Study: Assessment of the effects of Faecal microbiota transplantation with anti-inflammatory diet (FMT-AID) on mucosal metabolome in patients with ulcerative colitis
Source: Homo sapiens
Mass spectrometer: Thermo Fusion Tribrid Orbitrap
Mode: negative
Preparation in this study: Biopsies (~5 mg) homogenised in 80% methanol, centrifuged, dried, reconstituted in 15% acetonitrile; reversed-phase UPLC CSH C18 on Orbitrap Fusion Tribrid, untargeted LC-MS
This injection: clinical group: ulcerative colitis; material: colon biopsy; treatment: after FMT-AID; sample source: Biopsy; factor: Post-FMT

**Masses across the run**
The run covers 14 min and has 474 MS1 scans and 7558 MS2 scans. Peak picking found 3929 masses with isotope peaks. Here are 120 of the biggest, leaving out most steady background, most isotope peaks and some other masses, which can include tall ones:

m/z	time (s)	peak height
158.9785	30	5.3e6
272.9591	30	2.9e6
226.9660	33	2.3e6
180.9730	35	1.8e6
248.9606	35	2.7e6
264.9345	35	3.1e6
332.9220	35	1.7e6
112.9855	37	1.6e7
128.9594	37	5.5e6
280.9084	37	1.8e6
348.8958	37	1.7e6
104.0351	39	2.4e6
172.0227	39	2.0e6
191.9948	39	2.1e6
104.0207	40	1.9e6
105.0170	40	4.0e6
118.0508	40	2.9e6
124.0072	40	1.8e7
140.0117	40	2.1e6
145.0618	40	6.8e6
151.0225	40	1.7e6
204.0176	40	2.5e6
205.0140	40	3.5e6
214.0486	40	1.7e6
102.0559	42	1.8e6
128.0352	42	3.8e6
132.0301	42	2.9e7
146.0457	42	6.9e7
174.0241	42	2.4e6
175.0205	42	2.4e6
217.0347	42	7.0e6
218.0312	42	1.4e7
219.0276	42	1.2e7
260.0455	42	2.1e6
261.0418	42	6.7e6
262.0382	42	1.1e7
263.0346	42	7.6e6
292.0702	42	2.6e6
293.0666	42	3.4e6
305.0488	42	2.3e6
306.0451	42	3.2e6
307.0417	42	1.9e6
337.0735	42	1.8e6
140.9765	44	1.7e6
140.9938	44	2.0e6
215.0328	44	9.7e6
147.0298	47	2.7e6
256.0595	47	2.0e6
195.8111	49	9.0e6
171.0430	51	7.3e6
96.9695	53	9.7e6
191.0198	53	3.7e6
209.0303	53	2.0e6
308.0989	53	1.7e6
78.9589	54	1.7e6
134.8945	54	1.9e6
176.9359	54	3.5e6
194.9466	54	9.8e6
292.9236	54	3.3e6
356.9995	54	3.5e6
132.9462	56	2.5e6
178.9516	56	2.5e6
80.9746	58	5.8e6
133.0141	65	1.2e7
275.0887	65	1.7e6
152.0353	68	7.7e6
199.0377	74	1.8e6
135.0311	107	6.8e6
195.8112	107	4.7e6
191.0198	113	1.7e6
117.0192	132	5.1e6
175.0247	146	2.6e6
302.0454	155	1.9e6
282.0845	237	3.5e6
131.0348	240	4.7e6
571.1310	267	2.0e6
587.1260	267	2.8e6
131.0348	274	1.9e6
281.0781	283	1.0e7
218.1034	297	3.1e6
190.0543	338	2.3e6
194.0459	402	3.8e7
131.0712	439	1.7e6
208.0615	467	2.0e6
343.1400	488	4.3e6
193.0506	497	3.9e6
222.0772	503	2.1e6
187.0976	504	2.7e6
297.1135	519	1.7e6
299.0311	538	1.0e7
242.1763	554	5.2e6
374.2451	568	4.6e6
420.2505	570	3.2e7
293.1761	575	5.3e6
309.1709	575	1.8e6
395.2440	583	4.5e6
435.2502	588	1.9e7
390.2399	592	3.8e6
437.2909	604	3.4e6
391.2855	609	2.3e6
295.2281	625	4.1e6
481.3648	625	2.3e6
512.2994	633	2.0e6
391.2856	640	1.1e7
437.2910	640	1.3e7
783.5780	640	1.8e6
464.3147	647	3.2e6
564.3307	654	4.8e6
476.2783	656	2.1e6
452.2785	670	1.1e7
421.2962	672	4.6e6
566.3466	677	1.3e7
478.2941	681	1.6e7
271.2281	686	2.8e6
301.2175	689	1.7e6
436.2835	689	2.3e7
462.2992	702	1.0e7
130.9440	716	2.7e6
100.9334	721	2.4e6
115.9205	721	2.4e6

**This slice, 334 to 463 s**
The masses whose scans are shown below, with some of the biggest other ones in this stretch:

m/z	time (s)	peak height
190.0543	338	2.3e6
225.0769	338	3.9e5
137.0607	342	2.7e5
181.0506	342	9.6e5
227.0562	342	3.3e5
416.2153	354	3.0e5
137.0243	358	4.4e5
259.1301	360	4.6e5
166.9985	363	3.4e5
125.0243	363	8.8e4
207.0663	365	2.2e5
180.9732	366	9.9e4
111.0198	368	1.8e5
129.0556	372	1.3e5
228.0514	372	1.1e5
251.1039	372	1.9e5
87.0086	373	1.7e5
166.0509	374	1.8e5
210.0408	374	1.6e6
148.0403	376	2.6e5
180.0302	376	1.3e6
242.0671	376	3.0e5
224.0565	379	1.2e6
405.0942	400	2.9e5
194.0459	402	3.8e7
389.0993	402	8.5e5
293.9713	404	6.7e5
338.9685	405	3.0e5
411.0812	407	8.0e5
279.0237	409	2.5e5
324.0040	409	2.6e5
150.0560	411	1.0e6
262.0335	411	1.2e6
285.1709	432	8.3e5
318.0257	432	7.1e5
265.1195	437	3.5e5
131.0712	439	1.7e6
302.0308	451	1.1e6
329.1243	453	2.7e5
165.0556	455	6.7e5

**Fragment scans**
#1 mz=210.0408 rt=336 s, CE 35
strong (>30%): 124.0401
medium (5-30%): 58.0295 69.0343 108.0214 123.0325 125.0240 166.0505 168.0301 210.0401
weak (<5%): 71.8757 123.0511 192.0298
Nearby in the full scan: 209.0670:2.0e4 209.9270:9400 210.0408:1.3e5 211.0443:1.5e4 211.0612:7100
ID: The ion is C9H8NO5-. Confidence 1.00.
Annotated peaks:
58.0295: C2H4NO- (C7H4O4 lost)
69.0343: C4H5O- (C5H3NO4 lost)
108.0214: C6H4O2-•
123.0325: C6H5NO2-•
124.0401: C6H6NO2- (C3H2O3 lost)
125.0240: C6H5O3- (C3H3NO2 lost)
166.0505: C8H8NO3- (CO2 lost)
168.0301: C7H6NO4- (C2H2O lost)
192.0298: C9H6NO4- (H2O lost)
210.0401: precursor

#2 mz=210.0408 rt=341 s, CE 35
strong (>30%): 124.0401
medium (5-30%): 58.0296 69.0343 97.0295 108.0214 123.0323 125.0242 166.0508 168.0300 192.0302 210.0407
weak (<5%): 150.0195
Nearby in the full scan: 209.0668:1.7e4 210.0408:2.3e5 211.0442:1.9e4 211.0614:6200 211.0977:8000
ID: C9H8NO5-; most likely C9H9NO5 as [M-H]-. No structure assigned. Confidence 0.99.
Possible structures for C9H9NO5 [M-H]- (probability):
CC(=O)Nc1cc(O)c(C(=O)O)cc1O (in silico): 8%
2-acetamido-3,6-dihydroxybenzoic acid, CC(=O)Nc1c(O)ccc(O)c1C(=O)O: 6%
3-acetamido-2,6-dihydroxybenzoic acid, CC(=O)Nc1ccc(O)c(C(=O)O)c1O: 3%
CC(=O)Nc1cc(C(=O)O)c(O)cc1O (in silico): 3%
not listed: 80%
Annotated peaks:
58.0296: C2H4NO- (C7H4O4 lost)
69.0343: C4H5O- (C5H3NO4 lost)
97.0295: C5H5O2- (C4H3NO3 lost)
108.0214: C6H4O2-•
123.0323: C6H5NO2-•
124.0401: C6H6NO2- (C3H2O3 lost)
125.0242: C6H5O3- (C3H3NO2 lost)
150.0195: C7H4NO3- (C2H4O2 lost)
166.0508: C8H8NO3- (CO2 lost)
168.0300: C7H6NO4- (C2H2O lost)
192.0302: C9H6NO4- (H2O lost)
210.0407: precursor

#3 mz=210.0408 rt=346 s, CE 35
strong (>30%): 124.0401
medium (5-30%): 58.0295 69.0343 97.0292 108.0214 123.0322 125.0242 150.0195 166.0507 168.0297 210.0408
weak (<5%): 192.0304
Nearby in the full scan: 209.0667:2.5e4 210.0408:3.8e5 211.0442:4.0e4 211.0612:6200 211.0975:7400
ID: C9H8NO5-; most likely C9H9NO5 as [M-H]-. No structure assigned. Confidence 0.98. Class: Benzene and substituted derivatives.
Possible structures for C9H9NO5 [M-H]- (probability):
CC(=O)Nc1cc(O)c(C(=O)O)cc1O (in silico): 8%
2-acetamido-3,6-dihydroxybenzoic acid, CC(=O)Nc1c(O)ccc(O)c1C(=O)O: 6%
3-acetamido-2,6-dihydroxybenzoic acid, CC(=O)Nc1ccc(O)c(C(=O)O)c1O: 3%
CC(=O)Nc1cc(C(=O)O)c(O)cc1O (in silico): 3%
not listed: 80%
Annotated peaks:
58.0295: C2H4NO- (C7H4O4 lost)
69.0343: C4H5O- (C5H3NO4 lost)
97.0292: C5H5O2- (C4H3NO3 lost)
108.0214: C6H4O2-•
123.0322: C6H5NO2-•
124.0401: C6H6NO2- (C3H2O3 lost)
125.0242: C6H5O3- (C3H3NO2 lost)
150.0195: C7H4NO3- (C2H4O2 lost)
166.0507: C8H8NO3- (CO2 lost)
168.0297: C7H6NO4- (C2H2O lost)
192.0304: C9H6NO4- (H2O lost)
210.0408: precursor

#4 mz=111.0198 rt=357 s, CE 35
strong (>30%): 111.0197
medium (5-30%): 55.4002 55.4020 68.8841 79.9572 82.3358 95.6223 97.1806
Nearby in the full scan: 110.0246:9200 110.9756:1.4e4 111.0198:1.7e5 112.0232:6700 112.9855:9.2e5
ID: Likely inorganic or metal-containing ion. This scan alone may not settle the call. Confidence 0.78.

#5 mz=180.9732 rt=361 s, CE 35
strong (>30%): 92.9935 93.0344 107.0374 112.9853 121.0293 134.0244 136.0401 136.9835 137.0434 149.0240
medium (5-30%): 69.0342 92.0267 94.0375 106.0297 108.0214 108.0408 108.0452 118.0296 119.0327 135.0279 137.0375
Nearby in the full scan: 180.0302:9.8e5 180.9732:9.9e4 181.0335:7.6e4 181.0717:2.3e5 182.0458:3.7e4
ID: Ion formula probably C3HF3NaO4-. This ion alone may not settle the call. Some main peaks are unassigned, so the spectrum may be mixed. The spectrum may be mixed.

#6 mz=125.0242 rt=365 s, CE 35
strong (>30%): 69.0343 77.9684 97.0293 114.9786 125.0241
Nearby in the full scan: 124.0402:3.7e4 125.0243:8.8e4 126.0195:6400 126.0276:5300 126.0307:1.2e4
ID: C6H5O3-; most likely C6H6O3 as [M-H]-. No structure assigned. Confidence 0.78.
Possible structures for C6H6O3 [M-H]- (probability):
Hydroxyquinol, Oc1ccc(O)c(O)c1: 11%
not listed: 89%
Annotated peaks:
69.0343: C4H5O- (C2O2 lost)
97.0293: C5H5O2- (CO lost)
125.0241: precursor

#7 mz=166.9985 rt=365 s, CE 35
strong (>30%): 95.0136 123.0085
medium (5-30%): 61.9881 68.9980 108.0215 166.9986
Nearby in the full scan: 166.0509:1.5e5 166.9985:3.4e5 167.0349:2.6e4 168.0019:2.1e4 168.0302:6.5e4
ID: Ion formula probably C7H3O5-. The call may need more than this one scan. Confidence 0.80.
Possible structures for C7H4O5 [M-H]- (probability):
O=C(O)C1=CC(=O)C(=O)C(O)=C1: 9%
O=C(O)C1=CC(=O)C(O)=CC1=O (in silico): 3%
not listed: 88%
Annotated peaks:
68.9980: C3HO2- (C4H2O3 lost)
95.0136: C5H3O2- (C2O3 lost)
166.9986: precursor

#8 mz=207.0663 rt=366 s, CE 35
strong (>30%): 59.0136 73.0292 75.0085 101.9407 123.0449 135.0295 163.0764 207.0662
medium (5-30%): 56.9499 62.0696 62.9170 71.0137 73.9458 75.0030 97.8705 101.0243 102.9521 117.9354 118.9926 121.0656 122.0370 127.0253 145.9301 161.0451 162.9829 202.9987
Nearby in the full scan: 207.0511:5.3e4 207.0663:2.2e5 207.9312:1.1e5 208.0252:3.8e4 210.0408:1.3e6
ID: Ion formula probably C11H11O4-.

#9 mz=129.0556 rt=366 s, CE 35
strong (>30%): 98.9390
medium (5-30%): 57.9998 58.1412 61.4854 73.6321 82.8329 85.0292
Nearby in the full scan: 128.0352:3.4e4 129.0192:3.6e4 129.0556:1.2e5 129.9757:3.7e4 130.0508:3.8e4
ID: Ion formula probably C6H9O3-. Some main peaks are unassigned, so the spectrum may be mixed.

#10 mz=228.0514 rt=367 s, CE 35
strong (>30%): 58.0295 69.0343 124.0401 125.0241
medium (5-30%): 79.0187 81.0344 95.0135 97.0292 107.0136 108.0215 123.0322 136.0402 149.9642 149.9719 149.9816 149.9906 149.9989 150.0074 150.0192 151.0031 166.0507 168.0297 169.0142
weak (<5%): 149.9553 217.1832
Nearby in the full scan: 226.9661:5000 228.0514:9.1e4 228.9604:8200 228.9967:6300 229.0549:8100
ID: The ion is C9H10NO6-. Confidence 1.00.
Annotated peaks:
58.0295: C2H4NO- (C7H6O5 lost)
69.0343: C4H5O- (C5H5NO5 lost)
79.0187: C5H3O- (C4H7NO5 lost)
81.0344: C5H5O- (C4H5NO5 lost)
95.0135: C5H3O2- (C4H7NO4 lost)
97.0292: C5H5O2- (C4H5NO4 lost)
108.0215: C6H4O2-•
123.0322: C6H5NO2-•
124.0401: C6H6NO2- (C3H4O4 lost)
125.0241: C6H5O3- (C3H5NO3 lost)
136.0402: C7H6NO2- (C2H4O4 lost)
150.0192: C7H4NO3- (C2H6O3 lost)
166.0507: C8H8NO3- (CH2O3 lost)
168.0297: C7H6NO4- (C2H4O2 lost)
169.0142: C7H5O5- (C2H5NO lost)

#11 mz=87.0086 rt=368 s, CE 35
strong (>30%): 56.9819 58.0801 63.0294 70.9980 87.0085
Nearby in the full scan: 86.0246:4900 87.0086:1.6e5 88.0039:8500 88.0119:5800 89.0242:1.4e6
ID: The ion is C3H3O3-. May be an in-source fragment. Some main peaks are unassigned, so the spectrum may be mixed.

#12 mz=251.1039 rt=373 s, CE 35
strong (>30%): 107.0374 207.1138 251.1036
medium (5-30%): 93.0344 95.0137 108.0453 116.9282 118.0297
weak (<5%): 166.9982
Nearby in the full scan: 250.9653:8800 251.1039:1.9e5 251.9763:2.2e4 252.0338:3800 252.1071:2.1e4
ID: C12H15N2O4-; most likely C12H16N2O4 as [M-H]-. No structure assigned. Confidence 0.98.
Possible structures for C12H16N2O4 [M-H]- (probability):
CC(C)C(N)C(=O)Nc1ccc(O)c(C(=O)O)c1: 24%
not listed: 76%
Annotated peaks:
93.0344: C6H5O- (C6H10N2O3 lost)
95.0137: C5H3O2- (C7H12N2O2 lost)
107.0374: C6H5NO-•
108.0453: C6H6NO- (C6H9NO3 lost)
118.0297: C7H4NO- (C5H11NO3 lost)
207.1138: C11H15N2O2- (CO2 lost)
251.1036: precursor

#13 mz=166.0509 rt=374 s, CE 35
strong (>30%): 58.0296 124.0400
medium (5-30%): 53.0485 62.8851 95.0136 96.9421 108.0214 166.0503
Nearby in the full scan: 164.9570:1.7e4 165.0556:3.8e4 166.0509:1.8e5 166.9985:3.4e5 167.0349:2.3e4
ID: The ion is C8H8NO3-. Confidence 1.00.
Annotated peaks:
58.0296: C2H4NO- (C6H4O2 lost)
95.0136: C5H3O2- (C3H5NO lost)
108.0214: C6H4O2-•
124.0400: C6H6NO2- (C2H2O lost)
166.0503: precursor

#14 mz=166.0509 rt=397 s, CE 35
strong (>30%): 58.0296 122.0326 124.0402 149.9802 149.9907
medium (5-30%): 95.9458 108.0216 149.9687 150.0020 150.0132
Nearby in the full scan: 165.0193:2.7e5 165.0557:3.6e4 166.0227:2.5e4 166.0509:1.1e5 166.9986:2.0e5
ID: C8H8NO3-; most likely C8H9NO3 as [M-H]-. No structure assigned. Some main peaks are unassigned, so the spectrum may be mixed.

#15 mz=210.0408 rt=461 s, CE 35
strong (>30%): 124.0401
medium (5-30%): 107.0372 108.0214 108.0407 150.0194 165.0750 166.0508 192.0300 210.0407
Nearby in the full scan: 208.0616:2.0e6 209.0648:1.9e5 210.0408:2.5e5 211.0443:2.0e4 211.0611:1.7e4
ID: The ion is C9H8NO5-. Confidence 1.00.
Annotated peaks:
124.0401: C6H6NO2- (C3H2O3 lost)
150.0194: C7H4NO3- (C2H4O2 lost)
166.0508: C8H8NO3- (CO2 lost)
192.0300: C9H6NO4- (H2O lost)
210.0407: precursor

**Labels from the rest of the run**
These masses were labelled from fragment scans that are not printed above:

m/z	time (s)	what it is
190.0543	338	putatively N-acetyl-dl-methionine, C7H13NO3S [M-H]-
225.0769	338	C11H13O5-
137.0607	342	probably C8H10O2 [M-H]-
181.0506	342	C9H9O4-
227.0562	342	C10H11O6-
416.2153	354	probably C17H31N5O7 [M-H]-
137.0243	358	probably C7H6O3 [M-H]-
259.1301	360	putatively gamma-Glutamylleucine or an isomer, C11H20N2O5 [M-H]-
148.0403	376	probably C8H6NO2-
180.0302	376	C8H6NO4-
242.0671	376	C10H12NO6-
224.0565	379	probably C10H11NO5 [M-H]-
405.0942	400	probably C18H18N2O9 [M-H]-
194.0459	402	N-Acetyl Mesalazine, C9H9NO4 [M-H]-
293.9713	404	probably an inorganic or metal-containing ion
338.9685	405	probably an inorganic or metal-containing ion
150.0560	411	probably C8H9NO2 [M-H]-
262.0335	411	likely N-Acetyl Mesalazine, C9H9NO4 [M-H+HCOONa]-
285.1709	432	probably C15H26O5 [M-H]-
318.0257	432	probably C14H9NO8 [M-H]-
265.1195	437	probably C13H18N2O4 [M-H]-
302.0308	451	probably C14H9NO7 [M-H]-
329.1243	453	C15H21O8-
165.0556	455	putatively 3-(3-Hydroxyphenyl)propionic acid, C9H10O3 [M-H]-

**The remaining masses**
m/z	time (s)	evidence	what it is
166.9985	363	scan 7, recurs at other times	tentatively C7H3O5- (perhaps background, or a peak's tail)
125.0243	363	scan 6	probably C6H6O3 [M-H]-
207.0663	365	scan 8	tentatively C11H11O4-
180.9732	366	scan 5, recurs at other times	tentatively C3HF3NaO4- (the spectrum may be mixed) (perhaps background, or a peak's tail)
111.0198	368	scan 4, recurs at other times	probably an inorganic or metal-containing ion (perhaps background, or a peak's tail)
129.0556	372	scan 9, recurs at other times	tentatively C6H9O3- (the spectrum may be mixed) (perhaps background, or a peak's tail)
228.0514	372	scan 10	C9H10NO6-
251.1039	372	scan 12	probably C12H16N2O4 [M-H]-
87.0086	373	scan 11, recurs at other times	probably C3H3O3- (the spectrum may be mixed) (perhaps background, or a peak's tail)
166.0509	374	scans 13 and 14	probably C8H9NO3 [M-H]- (the spectrum may be mixed)
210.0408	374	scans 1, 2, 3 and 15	probably C9H9NO5 [M-H]-
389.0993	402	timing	probably [2M-H]- of the molecule that gives 194.0459 (N-Acetyl Mesalazine)
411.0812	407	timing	probably [2M+Na-2H]- of the molecule that gives 194.0459 (N-Acetyl Mesalazine)
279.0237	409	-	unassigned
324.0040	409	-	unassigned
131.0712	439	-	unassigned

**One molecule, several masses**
- At 402 s, 3 masses probably come from one molecule, N-Acetyl Mesalazine (C9H9NO4): 194.0459 [M-H]-, 389.0993 [2M-H]- and 411.0812 [2M+Na-2H]-.